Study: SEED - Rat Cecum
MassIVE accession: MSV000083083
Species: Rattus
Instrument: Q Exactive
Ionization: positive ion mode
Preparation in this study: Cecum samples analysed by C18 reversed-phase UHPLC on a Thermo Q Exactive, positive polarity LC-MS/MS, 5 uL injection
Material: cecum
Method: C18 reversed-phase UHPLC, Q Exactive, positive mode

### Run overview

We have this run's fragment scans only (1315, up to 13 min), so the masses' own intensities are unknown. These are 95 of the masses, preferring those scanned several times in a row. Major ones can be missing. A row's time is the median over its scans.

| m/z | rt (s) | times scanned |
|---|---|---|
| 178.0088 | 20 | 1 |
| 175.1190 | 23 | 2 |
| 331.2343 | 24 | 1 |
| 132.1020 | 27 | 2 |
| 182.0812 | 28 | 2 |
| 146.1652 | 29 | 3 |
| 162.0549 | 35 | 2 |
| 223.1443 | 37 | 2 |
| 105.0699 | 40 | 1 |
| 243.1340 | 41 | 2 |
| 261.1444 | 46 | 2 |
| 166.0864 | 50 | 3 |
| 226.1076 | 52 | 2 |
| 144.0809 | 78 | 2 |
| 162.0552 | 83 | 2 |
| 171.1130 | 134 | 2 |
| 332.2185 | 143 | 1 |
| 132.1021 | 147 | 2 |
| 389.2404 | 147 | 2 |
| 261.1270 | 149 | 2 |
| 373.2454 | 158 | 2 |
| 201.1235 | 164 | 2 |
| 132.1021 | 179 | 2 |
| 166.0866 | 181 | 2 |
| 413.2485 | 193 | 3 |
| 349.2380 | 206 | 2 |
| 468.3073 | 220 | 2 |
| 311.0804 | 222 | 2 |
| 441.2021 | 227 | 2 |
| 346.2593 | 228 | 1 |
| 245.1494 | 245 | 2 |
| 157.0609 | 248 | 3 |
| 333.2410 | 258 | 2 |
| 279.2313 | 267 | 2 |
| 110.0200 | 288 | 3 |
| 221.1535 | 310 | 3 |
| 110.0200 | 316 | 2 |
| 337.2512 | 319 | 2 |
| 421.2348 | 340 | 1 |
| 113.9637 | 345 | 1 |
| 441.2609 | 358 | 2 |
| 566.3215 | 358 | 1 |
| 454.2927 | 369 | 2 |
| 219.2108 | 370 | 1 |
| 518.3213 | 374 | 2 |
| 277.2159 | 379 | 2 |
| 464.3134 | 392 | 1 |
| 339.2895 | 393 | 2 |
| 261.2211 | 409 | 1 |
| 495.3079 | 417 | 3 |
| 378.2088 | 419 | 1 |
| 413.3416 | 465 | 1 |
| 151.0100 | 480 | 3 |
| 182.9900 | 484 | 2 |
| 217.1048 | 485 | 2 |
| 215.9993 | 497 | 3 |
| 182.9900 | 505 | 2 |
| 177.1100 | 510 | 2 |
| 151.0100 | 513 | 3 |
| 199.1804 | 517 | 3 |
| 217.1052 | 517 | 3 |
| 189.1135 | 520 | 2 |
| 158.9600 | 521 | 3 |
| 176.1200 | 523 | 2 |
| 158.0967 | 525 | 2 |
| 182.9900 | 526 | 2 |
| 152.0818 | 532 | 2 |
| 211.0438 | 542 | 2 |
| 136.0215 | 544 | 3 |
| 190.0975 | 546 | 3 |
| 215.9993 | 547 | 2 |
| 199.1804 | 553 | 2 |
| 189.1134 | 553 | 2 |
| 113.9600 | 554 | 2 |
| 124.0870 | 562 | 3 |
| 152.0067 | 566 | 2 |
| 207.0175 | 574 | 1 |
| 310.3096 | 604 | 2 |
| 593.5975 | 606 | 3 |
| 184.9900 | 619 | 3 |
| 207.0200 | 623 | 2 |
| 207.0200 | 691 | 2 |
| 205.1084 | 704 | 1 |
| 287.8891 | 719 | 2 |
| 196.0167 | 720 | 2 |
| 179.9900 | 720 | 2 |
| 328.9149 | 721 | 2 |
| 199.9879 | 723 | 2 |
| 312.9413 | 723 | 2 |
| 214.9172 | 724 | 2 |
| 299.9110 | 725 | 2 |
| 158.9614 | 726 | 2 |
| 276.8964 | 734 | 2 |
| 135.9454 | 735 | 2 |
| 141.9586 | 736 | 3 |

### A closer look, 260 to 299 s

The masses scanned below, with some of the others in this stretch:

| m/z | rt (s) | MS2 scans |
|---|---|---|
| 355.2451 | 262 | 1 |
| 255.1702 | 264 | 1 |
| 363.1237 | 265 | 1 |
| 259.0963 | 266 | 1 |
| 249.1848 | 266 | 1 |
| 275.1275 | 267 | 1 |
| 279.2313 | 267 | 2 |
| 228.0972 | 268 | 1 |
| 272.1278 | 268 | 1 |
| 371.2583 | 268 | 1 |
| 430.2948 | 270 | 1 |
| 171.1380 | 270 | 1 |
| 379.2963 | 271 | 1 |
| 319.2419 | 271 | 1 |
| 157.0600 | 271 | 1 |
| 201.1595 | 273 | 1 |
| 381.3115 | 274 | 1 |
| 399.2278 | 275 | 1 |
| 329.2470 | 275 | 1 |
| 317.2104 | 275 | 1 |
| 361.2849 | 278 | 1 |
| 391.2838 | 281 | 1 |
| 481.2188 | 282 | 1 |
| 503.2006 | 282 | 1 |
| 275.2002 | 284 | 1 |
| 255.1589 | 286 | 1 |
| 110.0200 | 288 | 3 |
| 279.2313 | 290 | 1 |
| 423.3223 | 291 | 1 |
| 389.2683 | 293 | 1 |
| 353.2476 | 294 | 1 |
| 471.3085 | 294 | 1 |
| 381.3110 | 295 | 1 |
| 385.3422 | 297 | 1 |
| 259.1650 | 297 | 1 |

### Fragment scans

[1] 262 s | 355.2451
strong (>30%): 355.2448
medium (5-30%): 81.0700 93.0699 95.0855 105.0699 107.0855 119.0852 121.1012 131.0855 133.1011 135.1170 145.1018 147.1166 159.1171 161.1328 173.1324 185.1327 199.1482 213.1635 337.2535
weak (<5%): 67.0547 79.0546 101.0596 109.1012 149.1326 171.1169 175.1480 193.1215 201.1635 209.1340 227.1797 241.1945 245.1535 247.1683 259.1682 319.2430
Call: Level 4: C18H36O5 | [M+Na]+.
Peak formulas, by exact mass: 355.2448 = C18H36NaO5+ precursor | 227.1797 = C17H23+ | 213.1635 = C16H21+ | 201.1635 = C15H21+ | 199.1482 = C15H19+ | 193.1215 = C12H17O2+ | 185.1327 = C14H17+ | 175.1480 = C13H19+ | 173.1324 = C13H17+ | 171.1169 = C13H15+ | 161.1328 = C12H17+ | 159.1171 = C12H15+ | 149.1326 = C11H17+ | 147.1166 = C11H15+ | 145.1018 = C11H13+ | 135.1170 = C10H15+ | 133.1011 = C10H13+ | 131.0855 = C10H11+ | 121.1012 = C9H13+ | 119.0852 = C9H11+ | 109.1012 = C8H13+ | 107.0855 = C8H11+ | 105.0699 = C8H9+ | 101.0596 = C5H9O2+ | 95.0855 = C7H11+ | 93.0699 = C7H9+ | 81.0700 = C6H9+ | 79.0546 = C6H7+ | 67.0547 = C5H7+

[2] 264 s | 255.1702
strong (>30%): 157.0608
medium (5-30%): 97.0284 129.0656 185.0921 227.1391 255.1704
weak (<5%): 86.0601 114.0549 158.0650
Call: Ion C13H23N2O3+, likely [M+H]+ of C13H22N2O3; structure open.
Candidates for C13H22N2O3 [M+H]+, with the chance of each: 1,5-diethyl-5-pentan-2-yl-1,3-diazinane-2,4,6-trione, CCCC(C)C1(CC)C(=O)NC(=O)N(CC)C1=O 0.13 | 5,5-diethyl-1-pentan-3-yl-1,3-diazinane-2,4,6-trione, CCC(CC)N1C(=O)NC(=O)C(CC)(CC)C1=O 0.04 | none of these 0.83
Peak formulas, by exact mass: 255.1704 = C13H23N2O3+ precursor | 227.1391 = C11H19N2O3+ | 185.0921 = C8H13N2O3+ | 157.0608 = C6H9N2O3+ | 129.0656 = C5H9N2O2+ | 97.0284 = C5H5O2+

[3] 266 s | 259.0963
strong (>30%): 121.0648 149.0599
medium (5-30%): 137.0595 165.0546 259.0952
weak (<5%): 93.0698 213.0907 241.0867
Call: Composition C15H15O4+; not identified further.
Peak formulas, by exact mass: 259.0952 = C15H15O4+ precursor | 165.0546 = C9H9O3+ | 149.0599 = C9H9O2+ | 137.0595 = C8H9O2+ | 121.0648 = C8H9O+

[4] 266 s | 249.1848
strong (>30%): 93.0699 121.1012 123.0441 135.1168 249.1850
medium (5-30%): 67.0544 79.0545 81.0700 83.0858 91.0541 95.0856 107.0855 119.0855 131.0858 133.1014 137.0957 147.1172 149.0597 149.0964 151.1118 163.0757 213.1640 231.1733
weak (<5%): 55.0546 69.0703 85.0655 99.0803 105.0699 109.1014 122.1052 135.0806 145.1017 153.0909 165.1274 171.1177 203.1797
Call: Composition C16H25O2+; not identified further.
Peak formulas, by exact mass: 249.1850 = C16H25O2+ precursor | 213.1640 = C16H21+ | 163.0757 = C10H11O2+ | 151.1118 = C10H15O+ | 149.0964 = C10H13O+ | 149.0597 = C9H9O2+ | 147.1172 = C11H15+ | 137.0957 = C9H13O+ | 135.1168 = C10H15+ | 133.1014 = C10H13+ | 131.0858 = C10H11+ | 123.0441 = C7H7O2+ | 121.1012 = C9H13+ | 119.0855 = C9H11+ | 109.1014 = C8H13+ | 107.0855 = C8H11+ | 105.0699 = C8H9+ | 95.0856 = C7H11+ | 93.0699 = C7H9+ | 91.0541 = C7H7+ | 83.0858 = C6H11+ | 81.0700 = C6H9+ | 79.0545 = C6H7+ | 69.0703 = C5H9+ | 67.0544 = C5H7+

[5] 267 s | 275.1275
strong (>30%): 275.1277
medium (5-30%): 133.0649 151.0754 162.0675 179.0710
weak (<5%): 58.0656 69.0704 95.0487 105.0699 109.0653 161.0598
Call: Composition C16H19O4+; not identified further.
Peak formulas, by exact mass: 275.1277 = C16H19O4+ precursor | 179.0710 = C10H11O3+ | 162.0675 = C10H10O2+• | 161.0598 = C10H9O2+ | 151.0754 = C9H11O2+ | 133.0649 = C9H9O+ | 109.0653 = C7H9O+ | 105.0699 = C8H9+ | 95.0487 = C6H7O+ | 69.0704 = C5H9+

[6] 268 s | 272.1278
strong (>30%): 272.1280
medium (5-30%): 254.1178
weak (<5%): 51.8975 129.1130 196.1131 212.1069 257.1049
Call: Composition C16H18NO3+; not identified further.
Peak formulas, by exact mass: 272.1280 = C16H18NO3+ precursor | 257.1049 = C15H15NO3+• | 254.1178 = C16H16NO2+ | 212.1069 = C14H14NO+

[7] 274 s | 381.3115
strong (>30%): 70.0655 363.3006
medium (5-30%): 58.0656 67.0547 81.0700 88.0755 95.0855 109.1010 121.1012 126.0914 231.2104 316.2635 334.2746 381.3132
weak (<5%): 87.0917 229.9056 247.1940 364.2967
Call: Ion C22H41N2O3+, likely [M+H]+ of C22H40N2O3; structure open.
Peak formulas, by exact mass: 381.3132 = C22H41N2O3+ precursor | 363.3006 = C22H39N2O2+ | 334.2746 = C21H36NO2+ | 316.2635 = C21H34NO+ | 231.2104 = C17H27+ | 126.0914 = C7H12NO+ | 121.1012 = C9H13+ | 109.1010 = C8H13+ | 95.0855 = C7H11+ | 88.0755 = C4H10NO+ | 87.0917 = C4H11N2+ | 81.0700 = C6H9+ | 70.0655 = C4H8N+ | 67.0547 = C5H7+ | 58.0656 = C3H8N+

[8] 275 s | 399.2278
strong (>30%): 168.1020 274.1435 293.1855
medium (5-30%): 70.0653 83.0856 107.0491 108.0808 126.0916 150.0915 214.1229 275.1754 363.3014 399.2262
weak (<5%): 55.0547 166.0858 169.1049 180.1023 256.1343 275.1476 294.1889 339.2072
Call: Ion C23H31N2O4+, likely [M+H]+ of C23H30N2O4; structure open.
Peak formulas, by exact mass: 399.2262 = C23H31N2O4+ precursor | 293.1855 = C16H25N2O3+ | 275.1754 = C16H23N2O2+ | 274.1435 = C16H20NO3+ | 214.1229 = C14H16NO+ | 168.1020 = C9H14NO2+ | 150.0915 = C9H12NO+ | 126.0916 = C7H12NO+ | 108.0808 = C7H10N+ | 107.0491 = C7H7O+ | 83.0856 = C6H11+ | 70.0653 = C4H8N+

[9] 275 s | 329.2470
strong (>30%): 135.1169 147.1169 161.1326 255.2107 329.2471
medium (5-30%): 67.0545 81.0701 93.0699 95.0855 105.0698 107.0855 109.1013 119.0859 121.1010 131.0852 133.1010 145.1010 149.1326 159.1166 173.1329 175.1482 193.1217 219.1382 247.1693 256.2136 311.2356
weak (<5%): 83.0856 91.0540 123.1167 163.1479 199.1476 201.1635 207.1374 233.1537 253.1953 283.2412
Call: Composition C22H33O2+; not identified further.
Peak formulas, by exact mass: 329.2471 = C22H33O2+ precursor | 283.2412 = C21H31+ | 255.2107 = C19H27+ | 253.1953 = C19H25+ | 247.1693 = C16H23O2+ | 233.1537 = C15H21O2+ | 219.1382 = C14H19O2+ | 193.1217 = C12H17O2+ | 175.1482 = C13H19+ | 173.1329 = C13H17+ | 161.1326 = C12H17+ | 159.1166 = C12H15+ | 149.1326 = C11H17+ | 147.1169 = C11H15+ | 145.1010 = C11H13+ | 135.1169 = C10H15+ | 133.1010 = C10H13+ | 131.0852 = C10H11+ | 123.1167 = C9H15+ | 121.1010 = C9H13+ | 119.0859 = C9H11+ | 109.1013 = C8H13+ | 107.0855 = C8H11+ | 105.0698 = C8H9+ | 95.0855 = C7H11+ | 93.0699 = C7H9+ | 81.0701 = C6H9+ | 67.0545 = C5H7+

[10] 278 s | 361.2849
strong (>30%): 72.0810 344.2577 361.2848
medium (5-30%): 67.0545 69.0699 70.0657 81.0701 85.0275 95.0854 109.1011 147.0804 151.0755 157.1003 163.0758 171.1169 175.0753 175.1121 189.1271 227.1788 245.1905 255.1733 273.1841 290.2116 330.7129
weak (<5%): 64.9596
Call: Composition C22H37N2O2+; not identified further.
Peak formulas, by exact mass: 361.2848 = C22H37N2O2+ precursor | 344.2577 = C22H34NO2+ | 290.2116 = C18H28NO2+ | 273.1841 = C18H25O2+ | 245.1905 = C17H25O+ | 227.1788 = C17H23+ | 189.1271 = C13H17O+ | 175.1121 = C12H15O+ | 175.0753 = C11H11O2+ | 171.1169 = C13H15+ | 163.0758 = C10H11O2+ | 157.1003 = C12H13+ | 151.0755 = C9H11O2+ | 147.0804 = C10H11O+ | 109.1011 = C8H13+ | 95.0854 = C7H11+ | 85.0275 = C4H5O2+ | 81.0701 = C6H9+ | 72.0810 = C4H10N+ | 70.0657 = C4H8N+ | 69.0699 = C5H9+ | 67.0545 = C5H7+

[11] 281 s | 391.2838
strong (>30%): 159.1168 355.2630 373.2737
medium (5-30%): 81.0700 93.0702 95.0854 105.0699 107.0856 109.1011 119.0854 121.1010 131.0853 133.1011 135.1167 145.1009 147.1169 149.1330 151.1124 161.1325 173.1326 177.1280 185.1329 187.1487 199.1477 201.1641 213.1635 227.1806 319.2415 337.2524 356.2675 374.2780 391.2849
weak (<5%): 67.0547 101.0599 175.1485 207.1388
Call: Ion C24H39O4+, likely [M+H]+ of C24H38O4; structure open.
Candidates for C24H38O4 [M+H]+, with the chance of each: CC(CCC(=O)O)C1CCC2C3CC(=O)C4CC(O)CCC4(C)C3CCC12C 0.09 | 3beta,7beta-Dihydroxychol-5-en-24-oic Acid, CC(CCC(=O)O)C1CCC2C3C(O)C=C4CC(O)CCC4(C)C3CCC12C 0.05 | none of these 0.86
Peak formulas, by exact mass: 391.2849 = C24H39O4+ precursor | 373.2737 = C24H37O3+ | 355.2630 = C24H35O2+ | 337.2524 = C24H33O+ | 319.2415 = C24H31+ | 213.1635 = C16H21+ | 207.1388 = C13H19O2+ | 201.1641 = C15H21+ | 199.1477 = C15H19+ | 187.1487 = C14H19+ | 185.1329 = C14H17+ | 177.1280 = C12H17O+ | 175.1485 = C13H19+ | 173.1326 = C13H17+ | 161.1325 = C12H17+ | 159.1168 = C12H15+ | 151.1124 = C10H15O+ | 149.1330 = C11H17+ | 147.1169 = C11H15+ | 145.1009 = C11H13+ | 135.1167 = C10H15+ | 133.1011 = C10H13+ | 131.0853 = C10H11+ | 121.1010 = C9H13+ | 119.0854 = C9H11+ | 109.1011 = C8H13+ | 107.0856 = C8H11+ | 105.0699 = C8H9+ | 101.0599 = C5H9O2+ | 95.0854 = C7H11+ | 93.0702 = C7H9+ | 81.0700 = C6H9+ | 67.0547 = C5H7+

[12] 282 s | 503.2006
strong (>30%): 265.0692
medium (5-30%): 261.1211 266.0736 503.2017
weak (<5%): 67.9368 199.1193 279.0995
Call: No confident match or formula.

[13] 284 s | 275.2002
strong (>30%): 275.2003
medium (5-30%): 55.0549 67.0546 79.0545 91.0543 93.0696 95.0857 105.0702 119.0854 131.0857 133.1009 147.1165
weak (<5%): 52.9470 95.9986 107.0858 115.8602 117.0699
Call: Composition C18H27O2+; not identified further.
Peak formulas, by exact mass: 275.2003 = C18H27O2+ precursor | 147.1165 = C11H15+ | 133.1009 = C10H13+ | 131.0857 = C10H11+ | 119.0854 = C9H11+ | 117.0699 = C9H9+ | 107.0858 = C8H11+ | 105.0702 = C8H9+ | 95.0857 = C7H11+ | 93.0696 = C7H9+ | 91.0543 = C7H7+ | 79.0545 = C6H7+ | 67.0546 = C5H7+ | 55.0549 = C4H7+

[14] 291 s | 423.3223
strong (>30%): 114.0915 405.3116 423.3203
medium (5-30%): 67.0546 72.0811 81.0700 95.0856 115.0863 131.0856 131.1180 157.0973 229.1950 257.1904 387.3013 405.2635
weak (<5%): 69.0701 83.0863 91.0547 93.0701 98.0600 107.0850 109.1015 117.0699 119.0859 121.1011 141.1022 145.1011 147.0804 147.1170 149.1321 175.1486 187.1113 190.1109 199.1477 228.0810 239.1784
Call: Ion C24H43N2O4+, likely [M+H]+ of C24H42N2O4; structure open.
Peak formulas, by exact mass: 423.3203 = C24H43N2O4+ precursor | 405.3116 = C24H41N2O3+ | 387.3013 = C24H39N2O2+ | 229.1950 = C17H25+ | 199.1477 = C15H19+ | 187.1113 = C13H15O+ | 175.1486 = C13H19+ | 157.0973 = C7H13N2O2+ | 149.1321 = C11H17+ | 147.1170 = C11H15+ | 147.0804 = C10H11O+ | 145.1011 = C11H13+ | 141.1022 = C7H13N2O+ | 131.1180 = C6H15N2O+ | 131.0856 = C10H11+ | 121.1011 = C9H13+ | 119.0859 = C9H11+ | 117.0699 = C9H9+ | 115.0863 = C5H11N2O+ | 114.0915 = C6H12NO+ | 109.1015 = C8H13+ | 107.0850 = C8H11+ | 98.0600 = C5H8NO+ | 95.0856 = C7H11+ | 93.0701 = C7H9+ | 91.0547 = C7H7+ | 83.0863 = C6H11+ | 81.0700 = C6H9+ | 72.0811 = C4H10N+ | 69.0701 = C5H9+ | 67.0546 = C5H7+

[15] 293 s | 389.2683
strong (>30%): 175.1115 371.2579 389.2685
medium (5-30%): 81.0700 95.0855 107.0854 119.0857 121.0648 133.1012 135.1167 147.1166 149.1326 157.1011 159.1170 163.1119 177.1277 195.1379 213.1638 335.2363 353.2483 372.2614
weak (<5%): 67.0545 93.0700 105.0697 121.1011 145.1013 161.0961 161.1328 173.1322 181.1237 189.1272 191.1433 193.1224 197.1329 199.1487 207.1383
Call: Ion C24H37O4+, likely [M+H]+ of C24H36O4; structure open.
Candidates for C24H36O4 [M+H]+, with the chance of each: 3beta-Hydroxy-7-oxochol-5-en-24-oic Acid, CC(CCC(=O)O)C1CCC2C3C(=O)C=C4CC(O)CCC4(C)C3CCC12C 0.24 | 3beta-Hydroxy-11-oxo-5beta-chol-8-en-24-oic Acid, CC(CCC(=O)O)C1CCC2C3=C(C(=O)CC21C)C1(C)CCC(O)CC1CC3 0.10 | CC(CCC(=O)O)C1CCC2C3C(=O)CC4CCCCC4(C)C3C(=O)CC12C 0.05 | CC(CCC(=O)O)C1CCC2C3=CC(=O)C4CC(O)CCC4(C)C3CCC21C (in silico) 0.04 | CC(CCC(=O)O)C1CCC2C3CCC4CC(=O)C(=O)CC4(C)C3CCC12C 0.03 | none of these 0.54
Peak formulas, by exact mass: 389.2685 = C24H37O4+ precursor | 371.2579 = C24H35O3+ | 353.2483 = C24H33O2+ | 335.2363 = C24H31O+ | 213.1638 = C16H21+ | 199.1487 = C15H19+ | 195.1379 = C12H19O2+ | 193.1224 = C12H17O2+ | 191.1433 = C13H19O+ | 177.1277 = C12H17O+ | 175.1115 = C12H15O+ | 163.1119 = C11H15O+ | 161.0961 = C11H13O+ | 159.1170 = C12H15+ | 157.1011 = C12H13+ | 149.1326 = C11H17+ | 147.1166 = C11H15+ | 145.1013 = C11H13+ | 135.1167 = C10H15+ | 133.1012 = C10H13+ | 121.1011 = C9H13+ | 121.0648 = C8H9O+ | 119.0857 = C9H11+ | 107.0854 = C8H11+ | 105.0697 = C8H9+ | 95.0855 = C7H11+ | 93.0700 = C7H9+ | 81.0700 = C6H9+

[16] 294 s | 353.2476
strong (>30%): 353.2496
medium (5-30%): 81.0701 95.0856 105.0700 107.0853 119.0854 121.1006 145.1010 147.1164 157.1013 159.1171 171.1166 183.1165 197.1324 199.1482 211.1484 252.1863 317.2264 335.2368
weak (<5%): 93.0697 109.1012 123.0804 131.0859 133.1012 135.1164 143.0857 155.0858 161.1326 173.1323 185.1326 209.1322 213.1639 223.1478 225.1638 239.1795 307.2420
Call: Elutes with scan 15, and together they fit one molecule, C24H36O4, as [M+H]+ there and [M+H-2H2O]+ here. That would make the ion C24H33O2+.
Peak formulas, by exact mass: 353.2496 = C24H33O2+ precursor | 335.2368 = C24H31O+ | 317.2264 = C24H29+ | 307.2420 = C23H31+ | 252.1863 = C19H24+• | 239.1795 = C18H23+ | 225.1638 = C17H21+ | 223.1478 = C17H19+ | 213.1639 = C16H21+ | 211.1484 = C16H19+ | 209.1322 = C16H17+ | 199.1482 = C15H19+ | 197.1324 = C15H17+ | 185.1326 = C14H17+ | 183.1165 = C14H15+ | 173.1323 = C13H17+ | 171.1166 = C13H15+ | 161.1326 = C12H17+ | 159.1171 = C12H15+ | 157.1013 = C12H13+ | 155.0858 = C12H11+ | 147.1164 = C11H15+ | 145.1010 = C11H13+ | 143.0857 = C11H11+ | 135.1164 = C10H15+ | 133.1012 = C10H13+ | 131.0859 = C10H11+ | 123.0804 = C8H11O+ | 121.1006 = C9H13+ | 119.0854 = C9H11+ | 109.1012 = C8H13+ | 107.0853 = C8H11+ | 105.0700 = C8H9+ | 95.0856 = C7H11+ | 93.0697 = C7H9+ | 81.0701 = C6H9+

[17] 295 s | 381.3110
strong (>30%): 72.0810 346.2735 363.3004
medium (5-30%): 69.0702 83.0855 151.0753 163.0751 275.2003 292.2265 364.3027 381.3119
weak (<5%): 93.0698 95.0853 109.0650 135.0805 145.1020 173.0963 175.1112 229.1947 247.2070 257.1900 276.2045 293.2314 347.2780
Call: Ion C22H41N2O3+, likely [M+H]+ of C22H40N2O3; structure open.
Peak formulas, by exact mass: 381.3119 = C22H41N2O3+ precursor | 363.3004 = C22H39N2O2+ | 346.2735 = C22H36NO2+ | 292.2265 = C18H30NO2+ | 163.0751 = C10H11O2+ | 151.0753 = C9H11O2+ | 83.0855 = C6H11+ | 72.0810 = C4H10N+ | 69.0702 = C5H9+

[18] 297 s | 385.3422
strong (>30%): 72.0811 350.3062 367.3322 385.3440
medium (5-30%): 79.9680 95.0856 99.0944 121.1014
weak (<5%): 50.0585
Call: Ion C22H45N2O3+, likely [M+H]+ of C22H44N2O3; structure open.
Peak formulas, by exact mass: 385.3440 = C22H45N2O3+ precursor | 367.3322 = C22H43N2O2+ | 350.3062 = C22H40NO2+ | 121.1014 = C9H13+ | 95.0856 = C7H11+ | 72.0811 = C4H10N+

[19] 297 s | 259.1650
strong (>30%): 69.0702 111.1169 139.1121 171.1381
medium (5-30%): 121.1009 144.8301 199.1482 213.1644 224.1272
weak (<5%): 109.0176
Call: Best ion formula, uncertain: C12H23N2O4+.
Peak formulas, by exact mass: 224.1272 = C12H18NO3+ | 171.1381 = C10H19O2+ | 139.1121 = C9H15O+ | 121.1009 = C9H13+ | 111.1169 = C8H15+ | 69.0702 = C5H9+

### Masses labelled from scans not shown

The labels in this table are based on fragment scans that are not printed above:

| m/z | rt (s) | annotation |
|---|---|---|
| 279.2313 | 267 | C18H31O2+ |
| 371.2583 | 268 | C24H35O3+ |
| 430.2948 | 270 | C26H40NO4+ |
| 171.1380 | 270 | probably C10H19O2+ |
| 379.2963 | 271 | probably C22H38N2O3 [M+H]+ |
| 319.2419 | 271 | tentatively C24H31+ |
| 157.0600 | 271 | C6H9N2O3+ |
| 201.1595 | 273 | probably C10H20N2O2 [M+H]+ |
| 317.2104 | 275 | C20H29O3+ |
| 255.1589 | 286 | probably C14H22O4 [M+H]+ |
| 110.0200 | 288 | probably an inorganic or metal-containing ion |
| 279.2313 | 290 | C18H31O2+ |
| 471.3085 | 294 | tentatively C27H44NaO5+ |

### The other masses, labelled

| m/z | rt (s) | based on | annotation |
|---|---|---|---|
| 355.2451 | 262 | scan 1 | probably C18H36O5 [M+Na]+ |
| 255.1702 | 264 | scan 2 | probably C13H22N2O3 [M+H]+ |
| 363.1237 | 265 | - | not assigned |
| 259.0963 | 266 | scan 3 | C15H15O4+ |
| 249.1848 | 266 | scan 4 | C16H25O2+ |
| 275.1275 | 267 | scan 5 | C16H19O4+ |
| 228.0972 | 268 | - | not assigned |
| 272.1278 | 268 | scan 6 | C16H18NO3+ |
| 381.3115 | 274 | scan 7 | probably C22H40N2O3 [M+H]+ |
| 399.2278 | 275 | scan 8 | probably C23H30N2O4 [M+H]+ |
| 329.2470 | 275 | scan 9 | C22H33O2+ |
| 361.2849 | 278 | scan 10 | C22H37N2O2+ |
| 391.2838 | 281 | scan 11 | probably C24H38O4 [M+H]+ |
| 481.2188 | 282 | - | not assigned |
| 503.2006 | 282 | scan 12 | not assigned |
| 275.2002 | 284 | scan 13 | C18H27O2+ |
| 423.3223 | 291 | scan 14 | probably C24H42N2O4 [M+H]+ |
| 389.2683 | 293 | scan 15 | probably C24H36O4 [M+H]+ |
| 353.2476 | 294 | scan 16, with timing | probably [M+H-2H2O]+ of the molecule that gives 389.2683 (C24H36O4) |
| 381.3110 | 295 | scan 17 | probably C22H40N2O3 [M+H]+ |
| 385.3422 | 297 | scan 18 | probably C22H44N2O3 [M+H]+ |
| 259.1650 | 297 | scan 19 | tentatively C12H23N2O4+ |

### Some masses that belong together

- At 293 s, 2 masses probably come from one molecule, C24H36O4: 389.2683 [M+H]+ and 353.2476 [M+H-2H2O]+.